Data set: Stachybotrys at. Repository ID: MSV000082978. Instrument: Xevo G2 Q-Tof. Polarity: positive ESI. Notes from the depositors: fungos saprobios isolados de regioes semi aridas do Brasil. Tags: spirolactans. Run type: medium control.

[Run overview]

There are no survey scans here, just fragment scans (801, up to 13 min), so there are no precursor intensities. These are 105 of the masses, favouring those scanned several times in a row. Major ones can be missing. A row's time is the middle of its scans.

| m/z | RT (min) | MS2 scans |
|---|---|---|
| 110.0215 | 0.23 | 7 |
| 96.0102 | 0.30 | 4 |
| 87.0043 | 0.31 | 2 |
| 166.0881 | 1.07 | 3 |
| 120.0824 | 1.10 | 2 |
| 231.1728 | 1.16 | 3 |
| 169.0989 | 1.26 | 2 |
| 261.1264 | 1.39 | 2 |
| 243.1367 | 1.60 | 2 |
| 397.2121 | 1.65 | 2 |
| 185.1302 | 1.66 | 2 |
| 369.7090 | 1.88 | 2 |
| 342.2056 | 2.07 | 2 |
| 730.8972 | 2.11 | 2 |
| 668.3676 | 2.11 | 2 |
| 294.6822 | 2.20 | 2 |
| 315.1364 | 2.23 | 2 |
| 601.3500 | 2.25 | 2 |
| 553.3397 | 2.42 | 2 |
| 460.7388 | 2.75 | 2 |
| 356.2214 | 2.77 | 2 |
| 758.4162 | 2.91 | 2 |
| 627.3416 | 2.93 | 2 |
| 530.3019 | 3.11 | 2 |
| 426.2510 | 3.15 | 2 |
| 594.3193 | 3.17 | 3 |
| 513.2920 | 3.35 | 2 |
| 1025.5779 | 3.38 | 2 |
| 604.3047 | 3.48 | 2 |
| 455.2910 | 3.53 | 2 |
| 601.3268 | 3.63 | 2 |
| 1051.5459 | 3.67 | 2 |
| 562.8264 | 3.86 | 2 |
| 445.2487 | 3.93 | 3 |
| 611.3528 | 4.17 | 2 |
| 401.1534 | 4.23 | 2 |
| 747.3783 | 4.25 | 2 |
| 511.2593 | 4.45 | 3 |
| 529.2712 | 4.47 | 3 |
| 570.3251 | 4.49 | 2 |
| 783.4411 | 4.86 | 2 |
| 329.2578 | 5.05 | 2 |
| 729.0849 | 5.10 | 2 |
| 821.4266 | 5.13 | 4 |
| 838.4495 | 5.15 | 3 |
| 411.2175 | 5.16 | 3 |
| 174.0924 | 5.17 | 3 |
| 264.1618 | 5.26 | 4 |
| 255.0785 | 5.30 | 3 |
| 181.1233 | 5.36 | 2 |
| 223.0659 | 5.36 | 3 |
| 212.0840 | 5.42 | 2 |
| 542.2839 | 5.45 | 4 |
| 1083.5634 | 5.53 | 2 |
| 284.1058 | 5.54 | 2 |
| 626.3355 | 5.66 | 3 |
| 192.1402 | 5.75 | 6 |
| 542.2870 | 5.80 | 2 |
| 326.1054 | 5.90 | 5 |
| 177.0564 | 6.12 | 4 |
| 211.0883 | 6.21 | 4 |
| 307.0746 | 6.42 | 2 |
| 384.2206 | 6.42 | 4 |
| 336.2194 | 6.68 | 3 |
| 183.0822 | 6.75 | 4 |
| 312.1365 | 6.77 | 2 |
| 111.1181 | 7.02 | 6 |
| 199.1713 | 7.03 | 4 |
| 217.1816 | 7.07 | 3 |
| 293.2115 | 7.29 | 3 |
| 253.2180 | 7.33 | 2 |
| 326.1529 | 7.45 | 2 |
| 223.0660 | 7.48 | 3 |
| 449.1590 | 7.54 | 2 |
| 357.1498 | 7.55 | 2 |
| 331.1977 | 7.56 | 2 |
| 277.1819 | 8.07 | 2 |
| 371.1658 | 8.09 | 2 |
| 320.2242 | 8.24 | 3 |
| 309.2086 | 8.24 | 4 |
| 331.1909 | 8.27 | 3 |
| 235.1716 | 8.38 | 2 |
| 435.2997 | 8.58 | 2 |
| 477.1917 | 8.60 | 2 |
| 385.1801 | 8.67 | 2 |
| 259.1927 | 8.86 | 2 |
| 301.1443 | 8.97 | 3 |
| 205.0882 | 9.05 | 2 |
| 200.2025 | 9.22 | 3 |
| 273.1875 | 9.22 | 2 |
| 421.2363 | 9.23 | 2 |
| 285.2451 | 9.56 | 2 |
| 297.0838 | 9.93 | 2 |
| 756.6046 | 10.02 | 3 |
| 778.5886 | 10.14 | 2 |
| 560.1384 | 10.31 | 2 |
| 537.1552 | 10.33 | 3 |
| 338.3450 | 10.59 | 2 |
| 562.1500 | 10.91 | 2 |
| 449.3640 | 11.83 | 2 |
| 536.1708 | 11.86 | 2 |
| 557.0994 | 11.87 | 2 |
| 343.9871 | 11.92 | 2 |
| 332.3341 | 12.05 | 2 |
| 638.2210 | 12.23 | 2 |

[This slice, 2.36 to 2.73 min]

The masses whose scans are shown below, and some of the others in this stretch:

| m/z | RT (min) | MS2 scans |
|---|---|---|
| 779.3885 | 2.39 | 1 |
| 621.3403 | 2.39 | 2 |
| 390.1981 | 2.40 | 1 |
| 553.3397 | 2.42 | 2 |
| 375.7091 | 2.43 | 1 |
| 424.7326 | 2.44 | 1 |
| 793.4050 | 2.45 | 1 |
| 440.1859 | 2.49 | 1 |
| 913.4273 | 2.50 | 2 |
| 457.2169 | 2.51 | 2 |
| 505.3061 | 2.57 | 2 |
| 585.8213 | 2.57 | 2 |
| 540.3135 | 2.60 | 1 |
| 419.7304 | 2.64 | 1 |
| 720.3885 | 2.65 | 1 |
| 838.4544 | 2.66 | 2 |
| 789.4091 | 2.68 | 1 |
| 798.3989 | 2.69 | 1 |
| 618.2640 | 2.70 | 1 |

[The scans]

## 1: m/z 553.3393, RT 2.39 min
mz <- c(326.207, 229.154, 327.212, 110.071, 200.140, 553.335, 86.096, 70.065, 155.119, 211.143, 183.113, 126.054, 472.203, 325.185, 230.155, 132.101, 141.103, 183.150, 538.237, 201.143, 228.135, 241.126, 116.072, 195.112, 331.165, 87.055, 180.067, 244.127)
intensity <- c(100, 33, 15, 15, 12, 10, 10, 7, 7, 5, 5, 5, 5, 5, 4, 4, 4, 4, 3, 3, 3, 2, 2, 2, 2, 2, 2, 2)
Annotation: [M+H]+ of C26H44N6O7; a weak lead is CCC(C)C(NC(=O)C(N)CC(N)=O)C(=O)N1CCCC1C(=O)N1CCCC1C(=O)NC(CC(C)C)C(=O)O or something close to it. Estimated probability 0.53. Class: Polypeptides.
Peak assignments:
  m/z 70.065 C4H8N+
  m/z 86.096 C5H12N+
  m/z 110.071 C5H8N3+
  m/z 126.054 C6H8NO2+
  m/z 155.119 C8H15N2O+
  m/z 183.113 C9H15N2O2+
  m/z 200.140 C9H18N3O2+
  m/z 211.143 C11H19N2O2+
  m/z 229.154 C11H21N2O3+
  m/z 325.185 C15H25N4O4+
  m/z 326.207 C16H28N3O4+
  m/z 553.335 C26H45N6O7+ (precursor)

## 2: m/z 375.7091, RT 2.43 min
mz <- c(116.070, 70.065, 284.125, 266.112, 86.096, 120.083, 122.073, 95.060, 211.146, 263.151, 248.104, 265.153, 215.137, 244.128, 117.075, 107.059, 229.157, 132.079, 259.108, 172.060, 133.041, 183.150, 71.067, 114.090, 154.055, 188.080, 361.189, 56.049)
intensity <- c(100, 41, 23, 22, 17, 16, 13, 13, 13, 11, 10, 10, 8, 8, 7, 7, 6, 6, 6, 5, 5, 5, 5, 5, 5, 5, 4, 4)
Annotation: By mass alone: 116.070 C5H10NO2+, 95.060 C5H7N2+, 86.096 C5H12N+, 70.065 C4H8N+. Often a marker: 86.096 (leucine or isoleucine immonium), 70.065 (proline immonium); isomers are possible.

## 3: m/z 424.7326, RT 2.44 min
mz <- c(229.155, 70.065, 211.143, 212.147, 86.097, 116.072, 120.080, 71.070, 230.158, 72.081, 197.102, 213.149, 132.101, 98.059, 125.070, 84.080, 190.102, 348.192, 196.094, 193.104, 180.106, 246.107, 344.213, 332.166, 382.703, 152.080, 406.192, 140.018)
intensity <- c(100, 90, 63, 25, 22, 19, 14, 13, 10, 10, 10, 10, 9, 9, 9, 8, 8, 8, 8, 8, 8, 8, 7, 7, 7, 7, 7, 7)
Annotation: By mass alone: 120.080 C8H10N+, 86.097 C5H12N+, 84.080 C5H10N+, 72.081 C4H10N+, 70.065 C4H8N+. Often a marker: 86.097 (leucine or isoleucine immonium), 70.065 (proline immonium); isomers are possible.

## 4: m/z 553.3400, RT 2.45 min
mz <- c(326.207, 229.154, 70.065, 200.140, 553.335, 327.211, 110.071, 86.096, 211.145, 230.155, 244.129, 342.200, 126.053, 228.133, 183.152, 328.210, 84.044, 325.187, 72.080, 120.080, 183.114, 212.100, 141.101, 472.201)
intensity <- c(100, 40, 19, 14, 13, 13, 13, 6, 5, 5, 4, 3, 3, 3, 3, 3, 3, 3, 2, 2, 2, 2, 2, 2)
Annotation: [M+H]+ of C26H44N6O7; a weak lead is CCC(C)C(NC(=O)C(N)CC(N)=O)C(=O)N1CCCC1C(=O)N1CCCC1C(=O)NC(CC(C)C)C(=O)O or something close to it. Estimated probability 0.53. Class: Polypeptides.
Peak assignments:
  m/z 70.065 C4H8N+
  m/z 86.096 C5H12N+
  m/z 110.071 C5H8N3+
  m/z 200.140 C9H18N3O2+
  m/z 229.154 C11H21N2O3+
  m/z 326.207 C16H28N3O4+
  m/z 553.335 C26H45N6O7+ (precursor)

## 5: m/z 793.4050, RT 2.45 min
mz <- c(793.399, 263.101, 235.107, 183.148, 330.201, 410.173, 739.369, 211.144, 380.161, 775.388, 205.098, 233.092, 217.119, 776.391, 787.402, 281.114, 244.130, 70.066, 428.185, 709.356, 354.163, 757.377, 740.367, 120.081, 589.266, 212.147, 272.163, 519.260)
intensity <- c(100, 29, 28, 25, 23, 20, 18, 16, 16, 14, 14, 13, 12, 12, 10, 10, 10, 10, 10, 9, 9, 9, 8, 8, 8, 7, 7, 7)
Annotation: Neutral losses: H2O to 775.388, 2 H2O to 757.377. By mass alone: 120.081 C8H10N+, 70.066 C4H8N+. Often a marker: 120.081 (phenylalanine immonium), 70.066 (proline immonium); isomers are possible.

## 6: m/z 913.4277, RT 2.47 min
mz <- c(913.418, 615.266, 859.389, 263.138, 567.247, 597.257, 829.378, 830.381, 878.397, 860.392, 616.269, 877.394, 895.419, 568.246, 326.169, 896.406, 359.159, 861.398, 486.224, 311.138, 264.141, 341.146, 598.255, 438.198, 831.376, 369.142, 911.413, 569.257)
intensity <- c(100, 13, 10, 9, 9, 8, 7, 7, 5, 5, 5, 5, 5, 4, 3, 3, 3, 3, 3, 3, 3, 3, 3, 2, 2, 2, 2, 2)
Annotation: Neutral losses: 2 H2O to 877.394, 3 H2O to 859.389.

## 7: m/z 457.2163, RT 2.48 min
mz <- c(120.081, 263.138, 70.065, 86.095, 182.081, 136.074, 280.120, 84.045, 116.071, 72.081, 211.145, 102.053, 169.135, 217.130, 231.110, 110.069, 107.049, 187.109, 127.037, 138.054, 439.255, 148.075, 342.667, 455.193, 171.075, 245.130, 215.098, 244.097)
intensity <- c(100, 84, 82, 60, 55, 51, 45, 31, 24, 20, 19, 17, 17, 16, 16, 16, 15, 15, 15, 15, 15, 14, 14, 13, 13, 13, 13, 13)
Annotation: Formula candidates: C28H29N2O4+, score 0.27. By mass alone: 120.081 C8H10N+, 116.071 C5H10NO2+, 84.045 C4H6NO+, 72.081 C4H10N+, 70.065 C4H8N+. Often a marker: 120.081 (phenylalanine immonium), 84.045 (glutamate or glutamine fragment), 70.065 (proline immonium); isomers are possible.

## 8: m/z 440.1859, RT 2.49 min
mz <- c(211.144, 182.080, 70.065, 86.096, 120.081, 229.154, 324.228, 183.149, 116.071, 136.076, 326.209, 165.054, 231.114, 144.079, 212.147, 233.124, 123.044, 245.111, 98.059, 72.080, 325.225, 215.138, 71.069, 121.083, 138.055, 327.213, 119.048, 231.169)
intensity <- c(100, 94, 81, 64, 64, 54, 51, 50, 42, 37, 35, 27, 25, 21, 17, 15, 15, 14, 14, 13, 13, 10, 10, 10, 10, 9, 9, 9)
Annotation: Best ion formula, uncertain: C23H26N3O6+. Estimated probability 0.57.
Peak assignments:
  m/z 70.065 C4H8N+
  m/z 72.080 C4H10N+
  m/z 86.096 C5H12N+
  m/z 116.071 C5H10NO2+
  m/z 119.048 C8H7O+
  m/z 120.081 C8H10N+
  m/z 123.044 C7H7O2+
  m/z 136.076 C8H10NO+
  m/z 138.055 C7H8NO2+
  m/z 165.054 C9H9O3+
  m/z 182.080 C9H12NO3+
  m/z 183.149 C10H19N2O+
  m/z 211.144 C11H19N2O2+
  m/z 215.138 C10H19N2O3+
  m/z 231.114 C13H15N2O2+

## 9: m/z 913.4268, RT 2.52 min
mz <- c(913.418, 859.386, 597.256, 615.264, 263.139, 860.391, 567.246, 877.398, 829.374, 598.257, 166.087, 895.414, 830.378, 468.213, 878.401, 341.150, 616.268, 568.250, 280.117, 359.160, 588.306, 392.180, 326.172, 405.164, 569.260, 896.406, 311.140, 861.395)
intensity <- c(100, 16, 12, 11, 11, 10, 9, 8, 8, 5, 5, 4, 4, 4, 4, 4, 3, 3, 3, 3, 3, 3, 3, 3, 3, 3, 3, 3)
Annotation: Neutral losses: 2 H2O to 877.398, 3 H2O to 859.386.

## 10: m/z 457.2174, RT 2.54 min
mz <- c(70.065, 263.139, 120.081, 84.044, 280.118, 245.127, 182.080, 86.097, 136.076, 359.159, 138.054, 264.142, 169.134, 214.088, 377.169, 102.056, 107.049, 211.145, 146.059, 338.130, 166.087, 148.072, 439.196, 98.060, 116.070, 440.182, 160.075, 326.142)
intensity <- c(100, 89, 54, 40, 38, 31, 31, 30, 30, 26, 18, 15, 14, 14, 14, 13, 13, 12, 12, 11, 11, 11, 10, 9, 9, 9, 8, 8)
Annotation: By mass alone: 120.081 C8H10N+, 116.070 C5H10NO2+, 86.097 C5H12N+, 84.044 C4H6NO+, 70.065 C4H8N+. Often a marker: 120.081 (phenylalanine immonium), 86.097 (leucine or isoleucine immonium), 84.044 (glutamate or glutamine fragment); isomers are possible.

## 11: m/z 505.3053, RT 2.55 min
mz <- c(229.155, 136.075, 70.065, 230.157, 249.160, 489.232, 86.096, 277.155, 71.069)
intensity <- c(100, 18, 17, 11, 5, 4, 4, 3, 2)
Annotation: [M+H]+ of C26H40N4O6; a weak lead is CCC(C)C(NC(=O)C1CCCN1C(=O)C(NC(=O)C(N)Cc1ccc(O)cc1)C(C)CC)C(=O)O or something close to it. Estimated probability 0.53.
Peak assignments:
  m/z 70.065 C4H8N+
  m/z 136.075 C8H10NO+
  m/z 229.155 C11H21N2O3+
  m/z 249.160 C14H21N2O2+

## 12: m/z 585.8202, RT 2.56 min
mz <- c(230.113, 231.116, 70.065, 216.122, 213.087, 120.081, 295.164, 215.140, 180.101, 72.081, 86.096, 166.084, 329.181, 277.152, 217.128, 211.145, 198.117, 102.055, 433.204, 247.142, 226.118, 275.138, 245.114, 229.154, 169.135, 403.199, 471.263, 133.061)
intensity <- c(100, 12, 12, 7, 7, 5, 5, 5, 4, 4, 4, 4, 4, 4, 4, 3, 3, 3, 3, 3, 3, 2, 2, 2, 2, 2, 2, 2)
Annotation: By mass alone: 120.081 C8H10N+, 70.065 C4H8N+.

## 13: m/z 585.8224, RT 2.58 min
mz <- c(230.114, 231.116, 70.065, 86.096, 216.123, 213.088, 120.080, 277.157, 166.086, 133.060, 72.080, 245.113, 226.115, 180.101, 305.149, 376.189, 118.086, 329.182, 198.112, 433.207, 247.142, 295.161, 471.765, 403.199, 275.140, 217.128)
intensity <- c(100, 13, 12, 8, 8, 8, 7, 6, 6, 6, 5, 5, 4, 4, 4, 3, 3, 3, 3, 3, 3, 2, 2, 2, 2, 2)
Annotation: By mass alone: 120.080 C8H10N+, 86.096 C5H12N+, 72.080 C4H10N+, 70.065 C4H8N+.

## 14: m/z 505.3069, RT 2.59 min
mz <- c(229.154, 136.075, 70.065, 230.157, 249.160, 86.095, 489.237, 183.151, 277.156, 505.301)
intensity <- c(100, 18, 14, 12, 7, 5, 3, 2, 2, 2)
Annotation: [M+H]+ of C26H40N4O6; a weak lead is CCC(C)C(NC(=O)C1CCCN1C(=O)C(NC(=O)C(N)Cc1ccc(O)cc1)C(C)CC)C(=O)O or something close to it. Estimated probability 0.53.
Peak assignments:
  m/z 70.065 C4H8N+
  m/z 86.095 C5H12N+
  m/z 136.075 C8H10NO+
  m/z 229.154 C11H21N2O3+
  m/z 249.160 C14H21N2O2+
  m/z 505.301 C26H41N4O6+ (precursor)

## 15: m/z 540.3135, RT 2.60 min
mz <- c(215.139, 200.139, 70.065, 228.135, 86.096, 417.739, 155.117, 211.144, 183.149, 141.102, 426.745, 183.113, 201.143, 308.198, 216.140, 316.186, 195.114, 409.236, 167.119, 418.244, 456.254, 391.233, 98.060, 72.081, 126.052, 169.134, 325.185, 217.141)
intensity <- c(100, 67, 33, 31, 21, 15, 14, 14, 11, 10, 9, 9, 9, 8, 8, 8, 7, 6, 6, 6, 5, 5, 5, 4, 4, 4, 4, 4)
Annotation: By mass alone: 167.119 C9H15N2O+, 86.096 C5H12N+, 70.065 C4H8N+. Often a marker: 86.096 (leucine or isoleucine immonium), 70.065 (proline immonium); isomers are possible.

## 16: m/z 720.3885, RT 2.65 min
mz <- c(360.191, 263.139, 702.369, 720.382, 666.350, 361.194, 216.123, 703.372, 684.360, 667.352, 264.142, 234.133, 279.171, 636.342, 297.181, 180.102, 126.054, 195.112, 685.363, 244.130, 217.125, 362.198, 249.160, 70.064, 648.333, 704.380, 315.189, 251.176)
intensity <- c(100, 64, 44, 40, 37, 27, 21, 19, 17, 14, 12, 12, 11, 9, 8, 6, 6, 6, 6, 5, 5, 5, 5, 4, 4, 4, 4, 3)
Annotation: Neutral losses: H2O to 702.369, 2 H2O to 684.360, 3 H2O to 666.350.

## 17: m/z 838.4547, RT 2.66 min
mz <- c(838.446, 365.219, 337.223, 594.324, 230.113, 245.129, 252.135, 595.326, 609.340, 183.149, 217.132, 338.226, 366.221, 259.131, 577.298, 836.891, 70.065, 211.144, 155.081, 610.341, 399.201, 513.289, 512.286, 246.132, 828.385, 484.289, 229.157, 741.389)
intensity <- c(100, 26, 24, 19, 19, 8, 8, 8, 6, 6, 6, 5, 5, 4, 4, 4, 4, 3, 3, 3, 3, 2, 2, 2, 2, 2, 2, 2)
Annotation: [M+H]+ of C41H59N9O10; a weak lead is CCC(C)C(NC(=O)C1CCCN1C(=O)CNC(=O)C1CCCN1C(=O)C(Cc1ccccc1)NC(=O)C1CCCN1)C(=O)N1CCCC1C(=O)NC(CC(N)=O)C(=O)O or something close to it. Estimated probability 0.51. Class: Peptidomimetics.
Peak assignments:
  m/z 70.065 C4H8N+
  m/z 155.081 C7H11N2O2+
  m/z 183.149 C10H19N2O+
  m/z 211.144 C11H19N2O2+
  m/z 217.132 C13H17N2O+
  m/z 245.129 C14H17N2O2+
  m/z 252.135 C12H18N3O3+
  m/z 741.389 C36H53N8O9+ (C5H7NO lost)
  m/z 838.446 C41H60N9O10+ (precursor)

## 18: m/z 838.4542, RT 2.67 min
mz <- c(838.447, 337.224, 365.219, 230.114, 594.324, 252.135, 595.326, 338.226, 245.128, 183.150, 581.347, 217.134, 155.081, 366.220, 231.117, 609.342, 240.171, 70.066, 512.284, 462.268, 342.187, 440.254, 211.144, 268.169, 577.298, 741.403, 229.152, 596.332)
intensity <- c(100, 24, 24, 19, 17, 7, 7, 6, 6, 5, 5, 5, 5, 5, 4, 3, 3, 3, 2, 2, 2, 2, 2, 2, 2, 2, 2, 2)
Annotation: [M+H]+ of C41H59N9O10; a weak lead is CCC(C)C(NC(=O)C1CCCN1C(=O)CNC(=O)C1CCCN1C(=O)C(Cc1ccccc1)NC(=O)C1CCCN1)C(=O)N1CCCC1C(=O)NC(CC(N)=O)C(=O)O or something close to it. Estimated probability 0.51. Class: Peptidomimetics.
Peak assignments:
  m/z 70.066 C4H8N+
  m/z 155.081 C7H11N2O2+
  m/z 183.150 C10H19N2O+
  m/z 211.144 C11H19N2O2+
  m/z 217.134 C13H17N2O+
  m/z 240.171 C12H22N3O2+
  m/z 245.128 C14H17N2O2+
  m/z 268.169 C18H22NO+
  m/z 838.447 C41H60N9O10+ (precursor)

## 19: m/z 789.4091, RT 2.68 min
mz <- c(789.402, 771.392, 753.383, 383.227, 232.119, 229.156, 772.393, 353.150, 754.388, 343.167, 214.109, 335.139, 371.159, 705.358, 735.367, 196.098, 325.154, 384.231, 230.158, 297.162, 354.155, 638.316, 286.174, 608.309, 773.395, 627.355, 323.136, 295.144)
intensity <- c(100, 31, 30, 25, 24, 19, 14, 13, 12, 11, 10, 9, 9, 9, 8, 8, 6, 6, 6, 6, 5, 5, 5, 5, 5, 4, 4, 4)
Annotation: Ion C38H57N6O12+, likely [M+H]+ of C38H56N6O12; structure open. Estimated probability 0.75.
Peak assignments:
  m/z 196.098 C10H14NO3+
  m/z 214.109 C11H12N5+
  m/z 229.156 C11H21N2O3+
  m/z 295.144 C18H19N2O2+
  m/z 297.162 C23H21+
  m/z 325.154 C19H21N2O3+
  m/z 753.383 C38H53N6O10+ (2 H2O lost)
  m/z 771.392 C38H55N6O11+ (H2O lost)
  m/z 789.402 C38H57N6O12+ (precursor)

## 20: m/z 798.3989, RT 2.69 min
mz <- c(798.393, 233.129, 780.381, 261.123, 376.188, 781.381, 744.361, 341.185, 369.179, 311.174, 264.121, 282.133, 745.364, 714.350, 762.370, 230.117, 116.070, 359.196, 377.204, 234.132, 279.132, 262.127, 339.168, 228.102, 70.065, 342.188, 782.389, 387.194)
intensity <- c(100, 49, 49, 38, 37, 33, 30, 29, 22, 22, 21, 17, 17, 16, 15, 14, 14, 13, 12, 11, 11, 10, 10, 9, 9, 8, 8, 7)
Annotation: Neutral losses: H2O to 780.381, 2 H2O to 762.370, 3 H2O to 744.361. By mass alone: 116.070 C5H10NO2+, 70.065 C4H8N+. Often a marker: 70.065 (proline immonium); isomers are possible.

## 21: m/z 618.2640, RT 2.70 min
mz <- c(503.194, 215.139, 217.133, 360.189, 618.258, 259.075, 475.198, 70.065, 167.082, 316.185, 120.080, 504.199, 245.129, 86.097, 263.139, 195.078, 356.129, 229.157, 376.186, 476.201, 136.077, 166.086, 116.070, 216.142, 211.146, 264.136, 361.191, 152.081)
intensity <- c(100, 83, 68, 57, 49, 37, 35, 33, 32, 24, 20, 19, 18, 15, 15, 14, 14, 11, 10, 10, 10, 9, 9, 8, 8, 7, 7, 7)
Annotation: Ion C29H40N5O8S+, likely [M+H]+ of C29H39N5O8S; structure open. Estimated probability 0.93.
Candidates for C29H39N5O8S [M+H]+, with the chance of each:
  CS(=O)CCC(NC(=O)C1CCC(=O)N1)C(=O)N1CCCC1C(=O)NC(Cc1ccccc1)C(=O)N1CCCC1C(=O)O (in silico): 0.12
  other: 0.88
Peak assignments:
  m/z 70.065 C4H8N+
  m/z 86.097 C5H12N+
  m/z 116.070 C5H10NO2+
  m/z 120.080 C8H10N+
  m/z 136.077 C8H10NO+
  m/z 152.081 C7H10N3O+
  m/z 166.086 C9H12NO2+
  m/z 167.082 C8H11N2O2+
  m/z 215.139 C10H19N2O3+
  m/z 217.133 C13H17N2O+
  m/z 229.157 C14H19N3+•
  m/z 245.129 C14H17N2O2+
  m/z 263.139 C14H19N2O3+
  m/z 618.258 C29H40N5O8S+ (precursor)

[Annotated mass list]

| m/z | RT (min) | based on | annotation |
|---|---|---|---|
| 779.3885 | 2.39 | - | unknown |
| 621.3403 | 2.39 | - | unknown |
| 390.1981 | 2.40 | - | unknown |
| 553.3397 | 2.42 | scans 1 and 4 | tentatively CCC(C)C(NC(=O)C(N)CC(N)=O)C(=O)N1CCCC1C(=O)N1CCCC1C(=O)NC(CC(C)C)C(=O)O or an isomer, C26H44N6O7 [M+H]+ |
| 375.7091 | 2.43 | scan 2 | unknown |
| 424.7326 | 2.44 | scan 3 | unknown |
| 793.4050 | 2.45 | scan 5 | unknown |
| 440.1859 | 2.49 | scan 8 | tentatively C23H26N3O6+ |
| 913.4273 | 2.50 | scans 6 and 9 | unknown |
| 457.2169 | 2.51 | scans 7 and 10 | unknown |
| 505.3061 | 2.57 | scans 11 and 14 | tentatively CCC(C)C(NC(=O)C1CCCN1C(=O)C(NC(=O)C(N)Cc1ccc(O)cc1)C(C)CC)C(=O)O or an isomer, C26H40N4O6 [M+H]+ |
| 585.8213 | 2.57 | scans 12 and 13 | unknown |
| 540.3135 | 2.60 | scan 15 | unknown |
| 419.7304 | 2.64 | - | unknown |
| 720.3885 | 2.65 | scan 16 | unknown |
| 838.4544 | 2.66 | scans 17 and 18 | tentatively CCC(C)C(NC(=O)C1CCCN1C(=O)CNC(=O)C1CCCN1C(=O)C(Cc1ccccc1)NC(=O)C1CCCN1)C(=O)N1CCCC1C(=O)NC(CC(N)=O)C(=O)O or an isomer, C41H59N9O10 [M+H]+ |
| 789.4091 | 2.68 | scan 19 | probably C38H56N6O12 [M+H]+ |
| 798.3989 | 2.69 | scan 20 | unknown |
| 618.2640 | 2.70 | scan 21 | probably C29H39N5O8S [M+H]+ |